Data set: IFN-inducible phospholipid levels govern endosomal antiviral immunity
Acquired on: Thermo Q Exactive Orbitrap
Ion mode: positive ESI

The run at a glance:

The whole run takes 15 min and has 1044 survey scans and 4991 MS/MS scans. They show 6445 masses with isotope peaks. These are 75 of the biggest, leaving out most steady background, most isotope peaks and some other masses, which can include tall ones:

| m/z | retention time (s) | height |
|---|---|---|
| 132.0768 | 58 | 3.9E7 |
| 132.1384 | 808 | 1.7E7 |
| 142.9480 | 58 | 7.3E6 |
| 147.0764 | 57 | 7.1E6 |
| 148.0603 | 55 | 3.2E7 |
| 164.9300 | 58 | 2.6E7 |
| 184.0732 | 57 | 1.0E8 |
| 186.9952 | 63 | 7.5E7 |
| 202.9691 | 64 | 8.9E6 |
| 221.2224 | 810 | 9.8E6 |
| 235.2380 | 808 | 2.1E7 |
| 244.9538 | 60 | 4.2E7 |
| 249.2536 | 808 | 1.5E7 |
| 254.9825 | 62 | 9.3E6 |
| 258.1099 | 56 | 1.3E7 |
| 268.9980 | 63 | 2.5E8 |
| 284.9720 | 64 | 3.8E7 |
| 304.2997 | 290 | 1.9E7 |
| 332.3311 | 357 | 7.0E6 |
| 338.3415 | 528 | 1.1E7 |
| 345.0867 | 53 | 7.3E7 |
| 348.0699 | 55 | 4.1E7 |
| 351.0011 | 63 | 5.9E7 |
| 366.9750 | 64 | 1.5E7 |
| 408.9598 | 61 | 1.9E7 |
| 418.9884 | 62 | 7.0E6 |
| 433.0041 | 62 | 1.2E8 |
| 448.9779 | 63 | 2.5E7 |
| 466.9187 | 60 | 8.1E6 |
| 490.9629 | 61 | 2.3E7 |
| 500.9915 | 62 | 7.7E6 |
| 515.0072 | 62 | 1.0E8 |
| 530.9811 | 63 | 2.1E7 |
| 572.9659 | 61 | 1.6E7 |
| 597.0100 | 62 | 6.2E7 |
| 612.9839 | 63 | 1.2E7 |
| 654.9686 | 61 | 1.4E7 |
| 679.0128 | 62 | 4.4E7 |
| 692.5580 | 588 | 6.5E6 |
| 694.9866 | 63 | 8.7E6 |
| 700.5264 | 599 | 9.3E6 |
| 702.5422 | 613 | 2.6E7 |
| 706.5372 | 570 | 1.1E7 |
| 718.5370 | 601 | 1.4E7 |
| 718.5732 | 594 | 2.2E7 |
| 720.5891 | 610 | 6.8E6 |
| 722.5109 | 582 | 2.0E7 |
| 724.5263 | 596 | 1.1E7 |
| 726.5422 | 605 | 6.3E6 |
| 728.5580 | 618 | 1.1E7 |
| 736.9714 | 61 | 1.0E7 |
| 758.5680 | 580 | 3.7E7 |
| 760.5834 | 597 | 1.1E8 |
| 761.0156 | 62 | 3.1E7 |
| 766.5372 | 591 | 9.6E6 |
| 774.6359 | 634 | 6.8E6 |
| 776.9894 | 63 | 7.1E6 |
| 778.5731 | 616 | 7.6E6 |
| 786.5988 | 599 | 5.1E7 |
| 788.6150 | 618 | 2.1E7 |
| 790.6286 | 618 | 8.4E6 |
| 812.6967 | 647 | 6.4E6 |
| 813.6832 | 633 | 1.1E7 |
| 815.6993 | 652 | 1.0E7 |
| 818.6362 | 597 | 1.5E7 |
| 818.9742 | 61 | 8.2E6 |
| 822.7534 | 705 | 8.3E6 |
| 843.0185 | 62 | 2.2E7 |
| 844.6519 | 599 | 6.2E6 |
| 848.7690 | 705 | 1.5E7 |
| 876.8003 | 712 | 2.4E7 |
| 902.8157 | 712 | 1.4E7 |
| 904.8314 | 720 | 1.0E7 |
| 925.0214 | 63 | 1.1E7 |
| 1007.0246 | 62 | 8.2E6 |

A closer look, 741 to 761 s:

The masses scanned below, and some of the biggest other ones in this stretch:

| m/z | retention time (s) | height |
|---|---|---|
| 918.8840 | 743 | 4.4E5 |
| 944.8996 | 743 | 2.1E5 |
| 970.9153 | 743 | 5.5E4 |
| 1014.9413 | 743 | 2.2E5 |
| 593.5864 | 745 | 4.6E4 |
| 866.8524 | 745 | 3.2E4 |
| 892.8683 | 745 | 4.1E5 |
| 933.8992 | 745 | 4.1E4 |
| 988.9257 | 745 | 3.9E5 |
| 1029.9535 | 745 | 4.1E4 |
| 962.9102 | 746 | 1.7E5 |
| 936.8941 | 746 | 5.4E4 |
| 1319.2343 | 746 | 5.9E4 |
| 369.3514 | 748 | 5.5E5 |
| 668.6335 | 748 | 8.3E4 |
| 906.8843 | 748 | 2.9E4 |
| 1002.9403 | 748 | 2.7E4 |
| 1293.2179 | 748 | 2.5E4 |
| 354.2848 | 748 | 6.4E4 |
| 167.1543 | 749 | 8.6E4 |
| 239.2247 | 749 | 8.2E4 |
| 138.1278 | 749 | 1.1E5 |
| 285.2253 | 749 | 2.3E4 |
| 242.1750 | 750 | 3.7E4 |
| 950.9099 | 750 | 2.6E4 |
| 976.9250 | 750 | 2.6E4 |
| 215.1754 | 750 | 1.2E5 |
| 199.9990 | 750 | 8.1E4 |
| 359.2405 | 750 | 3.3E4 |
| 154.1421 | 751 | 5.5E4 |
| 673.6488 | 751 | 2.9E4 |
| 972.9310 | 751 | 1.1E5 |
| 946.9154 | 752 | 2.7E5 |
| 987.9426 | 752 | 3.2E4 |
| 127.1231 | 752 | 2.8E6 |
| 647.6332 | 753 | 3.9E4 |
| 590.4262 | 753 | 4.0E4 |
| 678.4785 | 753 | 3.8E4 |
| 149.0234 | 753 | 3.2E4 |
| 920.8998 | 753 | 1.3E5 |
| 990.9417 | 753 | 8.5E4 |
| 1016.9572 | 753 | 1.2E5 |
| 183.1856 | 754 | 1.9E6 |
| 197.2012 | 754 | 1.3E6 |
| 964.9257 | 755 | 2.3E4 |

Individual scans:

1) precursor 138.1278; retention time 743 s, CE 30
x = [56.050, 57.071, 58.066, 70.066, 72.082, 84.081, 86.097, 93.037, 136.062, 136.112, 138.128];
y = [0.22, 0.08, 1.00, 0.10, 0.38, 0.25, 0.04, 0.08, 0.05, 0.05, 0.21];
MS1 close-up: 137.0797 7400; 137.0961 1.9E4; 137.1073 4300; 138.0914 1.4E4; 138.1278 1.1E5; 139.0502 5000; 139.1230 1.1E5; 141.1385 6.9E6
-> The ion is C9H16N+. Estimated probability 0.99.
Peaks: 138.128 = precursor; 86.097 = C5H12N+ (loss of C4H4); 84.081 = C5H10N+ (loss of C4H6); 72.082 = C4H10N+ (loss of C5H6); 70.066 = C4H8N+ (loss of C5H8); 58.066 = C3H8N+ (loss of C6H8); 57.071 = C4H9+ (loss of C5H7N); 56.050 = C3H6N+ (loss of C6H10)

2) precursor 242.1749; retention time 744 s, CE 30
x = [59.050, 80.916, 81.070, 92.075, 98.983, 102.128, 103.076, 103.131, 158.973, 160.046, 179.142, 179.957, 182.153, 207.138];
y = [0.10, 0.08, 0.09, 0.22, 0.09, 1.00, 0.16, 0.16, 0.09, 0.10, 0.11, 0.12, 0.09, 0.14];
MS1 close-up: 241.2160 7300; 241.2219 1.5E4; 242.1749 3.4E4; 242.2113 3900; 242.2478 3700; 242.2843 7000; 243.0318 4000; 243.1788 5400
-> Best ion formula, uncertain: C13H24NO3+. This scan alone may not settle the call. Estimated probability 0.82.
Peaks: 103.076 = C5H11O2+; 102.128 = C6H16N+; 81.070 = C6H9+; 59.050 = C3H7O+

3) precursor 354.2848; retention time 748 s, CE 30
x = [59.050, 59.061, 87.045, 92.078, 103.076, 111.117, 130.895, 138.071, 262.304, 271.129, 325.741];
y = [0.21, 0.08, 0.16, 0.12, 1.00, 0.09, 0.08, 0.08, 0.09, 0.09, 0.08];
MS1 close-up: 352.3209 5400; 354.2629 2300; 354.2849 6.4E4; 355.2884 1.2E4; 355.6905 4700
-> Likely formula C17H36O6 ([M+NH4]+, ion C17H40NO6+). Estimated probability 0.88. Likely class: Organooxygen compounds. This scan alone may not settle the call.
Structure candidates for C17H36O6 [M+NH4]+, most likely first: 0.38 CCCCOCCOCCOCOCCOCCOCCCC; 0.62 not listed
Peaks: 111.117 = C8H15+; 103.076 = C5H11O2+; 87.045 = C4H7O2+; 59.050 = C3H7O+

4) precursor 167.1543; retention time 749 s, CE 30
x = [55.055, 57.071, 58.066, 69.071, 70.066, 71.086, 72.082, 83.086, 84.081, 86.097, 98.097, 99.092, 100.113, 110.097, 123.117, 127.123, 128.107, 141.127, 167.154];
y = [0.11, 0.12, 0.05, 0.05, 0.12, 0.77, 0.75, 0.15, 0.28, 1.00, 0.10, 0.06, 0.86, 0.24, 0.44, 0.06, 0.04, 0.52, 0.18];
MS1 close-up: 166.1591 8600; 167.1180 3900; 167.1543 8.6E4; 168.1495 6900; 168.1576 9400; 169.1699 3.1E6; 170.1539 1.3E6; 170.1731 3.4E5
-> The ion is C10H19N2+. Estimated probability 0.93.
Peaks: 167.154 = precursor; 127.123 = C7H15N2+ (loss of C3H4); 123.117 = C9H15+ (loss of CH4N2); 110.097 = C7H12N+ (loss of C3H7N); 100.113 = C6H14N+ (loss of C4H5N); 99.092 = C5H11N2+ (loss of C5H8); 98.097 = C6H12N+ (loss of C4H7N); 86.097 = C5H12N+ (loss of C5H7N); 84.081 = C5H10N+ (loss of C5H9N); 83.086 = C6H11+ (loss of C4H8N2); 72.082 = C4H10N+ (loss of C6H9N); 71.086 = C5H11+ (loss of C5H8N2); 70.066 = C4H8N+ (loss of C6H11N); 69.071 = C5H9+ (loss of C5H10N2); 58.066 = C3H8N+; 57.071 = C4H9+; 55.055 = C4H7+

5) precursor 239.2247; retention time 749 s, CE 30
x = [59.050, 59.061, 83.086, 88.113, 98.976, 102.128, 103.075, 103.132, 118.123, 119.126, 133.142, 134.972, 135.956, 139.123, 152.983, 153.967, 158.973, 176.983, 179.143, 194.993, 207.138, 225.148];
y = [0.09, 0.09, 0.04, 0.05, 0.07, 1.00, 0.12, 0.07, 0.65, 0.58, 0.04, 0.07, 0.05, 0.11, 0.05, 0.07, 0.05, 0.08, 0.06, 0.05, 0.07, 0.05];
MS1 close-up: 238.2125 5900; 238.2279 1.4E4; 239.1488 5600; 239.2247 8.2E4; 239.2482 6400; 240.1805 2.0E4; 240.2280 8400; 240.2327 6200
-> Small ions: 139.123 C8H15N2+, 102.128 C6H16N+, 88.113 C5H14N+. No confident formula. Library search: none.

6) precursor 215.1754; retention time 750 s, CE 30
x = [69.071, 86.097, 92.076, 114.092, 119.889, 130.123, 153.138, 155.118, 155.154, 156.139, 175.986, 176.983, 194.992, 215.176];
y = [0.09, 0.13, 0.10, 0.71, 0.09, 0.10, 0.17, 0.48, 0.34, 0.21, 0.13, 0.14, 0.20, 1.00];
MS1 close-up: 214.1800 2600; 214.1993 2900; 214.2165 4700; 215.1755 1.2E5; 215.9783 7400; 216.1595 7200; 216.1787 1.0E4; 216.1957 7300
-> Likely formula C11H22N2O2 ([M+H]+, ion C11H23N2O2+). Estimated probability 0.94.
Structure candidates for C11H22N2O2 [M+H]+, most likely first: 0.11 CC(=O)CC(C)NCCCCNC(C)=O; 0.06 N-(4-acetamidobutyl)pentanamide, CCCCC(=O)NCCCCNC(C)=O (in silico); 0.83 not listed
Peaks: 215.176 = precursor; 156.139 = C9H18NO+ (loss of C2H5NO); 155.154 = C9H19N2+ (loss of C2H4O2); 155.118 = C8H15N2O+ (loss of C3H8O); 153.138 = C9H17N2+ (loss of C2H6O2); 130.123 = C7H16NO+ (loss of C4H7NO); 114.092 = C6H12NO+; 86.097 = C5H12N+; 69.071 = C5H9+

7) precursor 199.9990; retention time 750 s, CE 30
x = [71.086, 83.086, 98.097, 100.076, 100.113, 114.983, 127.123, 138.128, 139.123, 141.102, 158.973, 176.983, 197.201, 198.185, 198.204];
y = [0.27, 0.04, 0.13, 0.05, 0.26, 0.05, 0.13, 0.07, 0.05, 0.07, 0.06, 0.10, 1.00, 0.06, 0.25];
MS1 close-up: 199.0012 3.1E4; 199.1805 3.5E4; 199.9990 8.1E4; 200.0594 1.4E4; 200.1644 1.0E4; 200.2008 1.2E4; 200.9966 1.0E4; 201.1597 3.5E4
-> No confident formula. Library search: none.

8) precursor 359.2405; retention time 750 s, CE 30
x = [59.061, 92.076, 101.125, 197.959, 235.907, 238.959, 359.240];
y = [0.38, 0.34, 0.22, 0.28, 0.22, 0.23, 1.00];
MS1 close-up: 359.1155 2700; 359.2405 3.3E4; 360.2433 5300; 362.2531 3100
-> The ion is C17H36NaO6+. This ion alone may not settle the call. Much of the strong signal is not assigned to this ion.

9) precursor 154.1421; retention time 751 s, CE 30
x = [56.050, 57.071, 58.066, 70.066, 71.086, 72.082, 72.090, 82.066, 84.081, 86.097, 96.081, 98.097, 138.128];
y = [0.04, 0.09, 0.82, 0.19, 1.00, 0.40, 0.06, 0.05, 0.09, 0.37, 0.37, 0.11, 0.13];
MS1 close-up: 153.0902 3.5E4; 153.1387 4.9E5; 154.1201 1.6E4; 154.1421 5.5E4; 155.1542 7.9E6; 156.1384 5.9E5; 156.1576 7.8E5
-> The ion is C9H17N2+. What was isolated is the M+1 isotope of that ion. Estimated probability 0.97.

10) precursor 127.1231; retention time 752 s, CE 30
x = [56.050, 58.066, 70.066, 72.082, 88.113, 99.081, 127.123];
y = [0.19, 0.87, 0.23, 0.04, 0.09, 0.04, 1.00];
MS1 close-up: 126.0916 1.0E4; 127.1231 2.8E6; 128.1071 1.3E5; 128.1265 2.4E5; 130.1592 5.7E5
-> Likely formula C7H14N2 ([M+H]+, ion C7H15N2+). Estimated probability 0.71.
Peaks: 127.123 = precursor; 88.113 = C5H14N+ (loss of C2HN); 72.082 = C4H10N+ (loss of C3H5N); 70.066 = C4H8N+ (loss of C3H7N); 58.066 = C3H8N+ (loss of C4H7N); 56.050 = C3H6N+ (loss of C4H9N)

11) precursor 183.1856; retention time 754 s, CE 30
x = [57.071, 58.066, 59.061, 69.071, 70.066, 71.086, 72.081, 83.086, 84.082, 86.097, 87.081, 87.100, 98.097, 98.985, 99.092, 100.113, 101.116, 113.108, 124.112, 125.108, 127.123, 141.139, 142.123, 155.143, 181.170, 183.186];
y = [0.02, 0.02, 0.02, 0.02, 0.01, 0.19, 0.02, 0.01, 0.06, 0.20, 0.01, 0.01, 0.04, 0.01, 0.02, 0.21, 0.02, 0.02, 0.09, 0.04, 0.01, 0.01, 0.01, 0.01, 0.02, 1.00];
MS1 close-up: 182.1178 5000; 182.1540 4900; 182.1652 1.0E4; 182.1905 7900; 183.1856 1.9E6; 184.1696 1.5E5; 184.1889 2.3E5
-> The ion is C11H23N2+. Estimated probability 0.99.
Peaks: 183.186 = precursor; 141.139 = C8H17N2+ (loss of C3H6); 127.123 = C7H15N2+ (loss of C4H8); 125.108 = C7H13N2+ (loss of C4H10); 124.112 = C8H14N+ (loss of C3H9N); 113.108 = C6H13N2+ (loss of C5H10); 100.113 = C6H14N+ (loss of C5H9N); 99.092 = C5H11N2+ (loss of C6H12); 98.097 = C6H12N+ (loss of C5H11N); 86.097 = C5H12N+ (loss of C6H11N); 84.082 = C5H10N+ (loss of C6H13N); 83.086 = C6H11+; 72.081 = C4H10N+; 71.086 = C5H11+; 70.066 = C4H8N+; 69.071 = C5H9+; 59.061 = C2H7N2+; 58.066 = C3H8N+; 57.071 = C4H9+

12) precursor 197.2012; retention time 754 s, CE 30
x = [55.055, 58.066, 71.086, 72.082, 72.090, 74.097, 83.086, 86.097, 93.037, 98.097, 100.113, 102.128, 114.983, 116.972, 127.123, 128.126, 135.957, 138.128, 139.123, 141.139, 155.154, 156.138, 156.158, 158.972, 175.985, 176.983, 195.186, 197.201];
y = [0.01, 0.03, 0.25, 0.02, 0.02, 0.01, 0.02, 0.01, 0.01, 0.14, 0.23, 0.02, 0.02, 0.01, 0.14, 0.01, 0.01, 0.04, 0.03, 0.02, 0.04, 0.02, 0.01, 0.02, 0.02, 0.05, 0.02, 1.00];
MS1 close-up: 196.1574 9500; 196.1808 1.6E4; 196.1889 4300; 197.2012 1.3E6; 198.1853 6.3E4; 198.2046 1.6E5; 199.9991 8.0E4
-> Likely formula C12H24N2 ([M+H]+, ion C12H25N2+). Estimated probability 0.80.
Peaks: 197.201 = precursor; 155.154 = C9H19N2+ (loss of C3H6); 141.139 = C8H17N2+ (loss of C4H8); 139.123 = C8H15N2+ (loss of C4H10); 138.128 = C9H16N+ (loss of C3H9N); 127.123 = C7H15N2+ (loss of C5H10); 102.128 = C6H16N+ (loss of C6H9N); 100.113 = C6H14N+ (loss of C6H11N); 98.097 = C6H12N+ (loss of C6H13N); 86.097 = C5H12N+; 83.086 = C6H11+; 74.097 = C4H12N+; 72.082 = C4H10N+; 71.086 = C5H11+; 58.066 = C3H8N+; 55.055 = C4H7+

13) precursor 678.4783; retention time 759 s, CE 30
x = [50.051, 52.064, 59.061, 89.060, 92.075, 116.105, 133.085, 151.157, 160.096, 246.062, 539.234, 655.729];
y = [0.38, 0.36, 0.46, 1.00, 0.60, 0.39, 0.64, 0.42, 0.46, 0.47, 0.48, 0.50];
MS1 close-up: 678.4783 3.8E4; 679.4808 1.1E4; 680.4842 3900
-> Best ion formula, uncertain: C35H68NO11+. Much of the strong signal is not assigned to this ion.

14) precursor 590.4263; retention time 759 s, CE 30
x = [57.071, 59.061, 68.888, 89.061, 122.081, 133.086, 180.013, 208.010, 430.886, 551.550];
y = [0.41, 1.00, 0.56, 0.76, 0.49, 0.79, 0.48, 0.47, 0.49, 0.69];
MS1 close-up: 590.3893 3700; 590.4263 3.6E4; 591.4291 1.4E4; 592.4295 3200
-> Best ion formula, uncertain: C31H60NO9+.

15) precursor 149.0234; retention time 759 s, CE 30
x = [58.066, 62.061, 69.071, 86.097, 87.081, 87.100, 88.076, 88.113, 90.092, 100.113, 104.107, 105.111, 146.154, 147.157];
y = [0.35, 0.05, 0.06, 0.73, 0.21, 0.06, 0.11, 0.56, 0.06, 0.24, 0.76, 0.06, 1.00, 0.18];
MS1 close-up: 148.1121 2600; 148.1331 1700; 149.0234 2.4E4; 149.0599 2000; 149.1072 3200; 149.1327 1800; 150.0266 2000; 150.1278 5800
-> No confident formula. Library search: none.

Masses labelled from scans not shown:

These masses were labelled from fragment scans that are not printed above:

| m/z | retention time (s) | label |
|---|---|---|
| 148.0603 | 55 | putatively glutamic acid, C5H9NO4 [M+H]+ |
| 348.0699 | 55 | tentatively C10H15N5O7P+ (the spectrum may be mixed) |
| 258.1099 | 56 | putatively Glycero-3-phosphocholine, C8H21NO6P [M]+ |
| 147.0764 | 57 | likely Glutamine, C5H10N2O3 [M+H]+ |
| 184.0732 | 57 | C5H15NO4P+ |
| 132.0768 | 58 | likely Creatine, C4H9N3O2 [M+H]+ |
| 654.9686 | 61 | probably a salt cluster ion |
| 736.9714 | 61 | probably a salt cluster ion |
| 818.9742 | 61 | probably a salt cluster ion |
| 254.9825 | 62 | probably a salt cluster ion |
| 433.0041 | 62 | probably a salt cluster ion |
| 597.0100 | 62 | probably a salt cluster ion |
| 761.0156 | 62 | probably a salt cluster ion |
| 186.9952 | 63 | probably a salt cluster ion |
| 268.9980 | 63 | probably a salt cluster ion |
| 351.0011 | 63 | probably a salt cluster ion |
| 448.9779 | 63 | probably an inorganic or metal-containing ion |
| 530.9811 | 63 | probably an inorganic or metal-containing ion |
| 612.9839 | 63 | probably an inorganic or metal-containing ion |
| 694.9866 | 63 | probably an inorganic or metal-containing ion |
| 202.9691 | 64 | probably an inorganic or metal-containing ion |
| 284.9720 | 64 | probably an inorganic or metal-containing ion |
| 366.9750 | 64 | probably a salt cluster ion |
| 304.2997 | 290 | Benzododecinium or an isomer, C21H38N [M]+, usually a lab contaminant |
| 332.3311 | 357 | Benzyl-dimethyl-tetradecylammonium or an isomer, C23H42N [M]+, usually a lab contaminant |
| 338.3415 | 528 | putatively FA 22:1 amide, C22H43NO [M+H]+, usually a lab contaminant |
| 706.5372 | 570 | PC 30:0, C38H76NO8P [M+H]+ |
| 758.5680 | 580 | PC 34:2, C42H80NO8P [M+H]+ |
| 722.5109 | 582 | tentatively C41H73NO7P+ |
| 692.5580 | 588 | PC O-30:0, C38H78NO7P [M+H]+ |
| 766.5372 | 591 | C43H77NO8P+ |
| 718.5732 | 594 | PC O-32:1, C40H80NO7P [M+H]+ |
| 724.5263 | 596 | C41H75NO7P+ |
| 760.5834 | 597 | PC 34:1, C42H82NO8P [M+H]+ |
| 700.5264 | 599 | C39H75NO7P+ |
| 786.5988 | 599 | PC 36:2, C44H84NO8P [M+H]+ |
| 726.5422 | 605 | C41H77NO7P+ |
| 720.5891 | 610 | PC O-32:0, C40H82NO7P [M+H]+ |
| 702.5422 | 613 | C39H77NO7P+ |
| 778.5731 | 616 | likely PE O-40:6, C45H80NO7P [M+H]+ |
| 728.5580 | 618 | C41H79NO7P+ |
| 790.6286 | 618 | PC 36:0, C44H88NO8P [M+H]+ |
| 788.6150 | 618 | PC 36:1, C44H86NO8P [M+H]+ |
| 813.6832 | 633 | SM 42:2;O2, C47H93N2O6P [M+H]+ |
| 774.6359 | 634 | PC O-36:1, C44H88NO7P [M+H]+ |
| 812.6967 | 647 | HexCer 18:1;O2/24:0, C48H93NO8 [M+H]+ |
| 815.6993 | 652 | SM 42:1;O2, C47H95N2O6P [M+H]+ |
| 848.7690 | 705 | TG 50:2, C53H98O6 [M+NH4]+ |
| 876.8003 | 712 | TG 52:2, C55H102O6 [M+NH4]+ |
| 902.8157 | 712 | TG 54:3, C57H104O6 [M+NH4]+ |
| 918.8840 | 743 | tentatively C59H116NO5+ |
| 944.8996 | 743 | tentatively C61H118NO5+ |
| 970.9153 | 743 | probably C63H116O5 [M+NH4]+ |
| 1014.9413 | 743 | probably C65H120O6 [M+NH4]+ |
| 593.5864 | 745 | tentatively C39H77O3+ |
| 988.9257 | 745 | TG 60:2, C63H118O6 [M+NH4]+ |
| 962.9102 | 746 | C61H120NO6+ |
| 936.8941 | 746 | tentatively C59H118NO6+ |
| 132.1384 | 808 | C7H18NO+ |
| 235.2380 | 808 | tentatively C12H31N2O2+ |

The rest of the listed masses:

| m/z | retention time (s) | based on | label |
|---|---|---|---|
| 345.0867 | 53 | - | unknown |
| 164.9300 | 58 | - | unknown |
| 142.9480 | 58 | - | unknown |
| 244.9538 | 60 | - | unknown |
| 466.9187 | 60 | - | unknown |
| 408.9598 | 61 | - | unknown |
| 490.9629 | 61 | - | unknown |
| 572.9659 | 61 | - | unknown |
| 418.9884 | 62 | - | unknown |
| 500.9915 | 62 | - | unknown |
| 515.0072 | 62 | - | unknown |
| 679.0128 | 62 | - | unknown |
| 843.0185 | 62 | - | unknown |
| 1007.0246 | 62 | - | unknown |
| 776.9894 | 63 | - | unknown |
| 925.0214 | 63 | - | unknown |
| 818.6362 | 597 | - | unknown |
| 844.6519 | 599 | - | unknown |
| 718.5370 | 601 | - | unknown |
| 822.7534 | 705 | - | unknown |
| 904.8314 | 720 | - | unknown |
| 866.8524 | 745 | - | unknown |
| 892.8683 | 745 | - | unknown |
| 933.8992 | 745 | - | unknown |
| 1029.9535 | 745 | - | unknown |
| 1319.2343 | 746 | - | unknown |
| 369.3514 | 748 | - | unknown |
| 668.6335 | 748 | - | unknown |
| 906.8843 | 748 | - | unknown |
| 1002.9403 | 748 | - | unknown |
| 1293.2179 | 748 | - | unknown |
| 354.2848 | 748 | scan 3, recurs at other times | probably C17H36O6 [M+NH4]+ (perhaps background, or a peak's tail) |
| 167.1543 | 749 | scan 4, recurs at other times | C10H19N2+ (perhaps background, or a peak's tail) |
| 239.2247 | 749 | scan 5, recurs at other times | unknown (perhaps background, or a peak's tail) |
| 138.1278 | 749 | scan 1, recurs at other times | C9H16N+ (perhaps background, or a peak's tail) |
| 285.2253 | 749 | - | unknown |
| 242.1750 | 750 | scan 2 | tentatively C13H24NO3+ |
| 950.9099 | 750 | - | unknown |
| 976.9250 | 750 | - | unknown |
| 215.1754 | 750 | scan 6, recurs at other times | probably C11H22N2O2 [M+H]+ (perhaps background, or a peak's tail) |
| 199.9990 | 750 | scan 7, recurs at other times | unknown (perhaps background, or a peak's tail) |
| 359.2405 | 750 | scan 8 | probably C17H36NaO6+ (the spectrum may be mixed) |
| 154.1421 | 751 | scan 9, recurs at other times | perhaps an isotope peak of C9H17N2+ (perhaps background, or a peak's tail) |
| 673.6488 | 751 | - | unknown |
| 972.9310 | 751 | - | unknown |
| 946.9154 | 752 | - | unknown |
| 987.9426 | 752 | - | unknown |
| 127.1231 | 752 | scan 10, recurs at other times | probably C7H14N2 [M+H]+ (perhaps background, or a peak's tail) |
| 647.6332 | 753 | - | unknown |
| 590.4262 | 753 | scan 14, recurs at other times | tentatively C31H60NO9+ (perhaps background, or a peak's tail) |
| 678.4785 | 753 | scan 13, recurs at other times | tentatively C35H68NO11+ (the spectrum may be mixed) (perhaps background, or a peak's tail) |
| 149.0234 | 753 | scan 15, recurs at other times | unknown (perhaps background, or a peak's tail) |
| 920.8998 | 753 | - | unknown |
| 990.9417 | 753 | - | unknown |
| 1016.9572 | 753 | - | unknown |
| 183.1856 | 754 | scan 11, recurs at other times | C11H23N2+ (perhaps background, or a peak's tail) |
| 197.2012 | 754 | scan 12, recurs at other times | probably C12H24N2 [M+H]+ (perhaps background, or a peak's tail) |
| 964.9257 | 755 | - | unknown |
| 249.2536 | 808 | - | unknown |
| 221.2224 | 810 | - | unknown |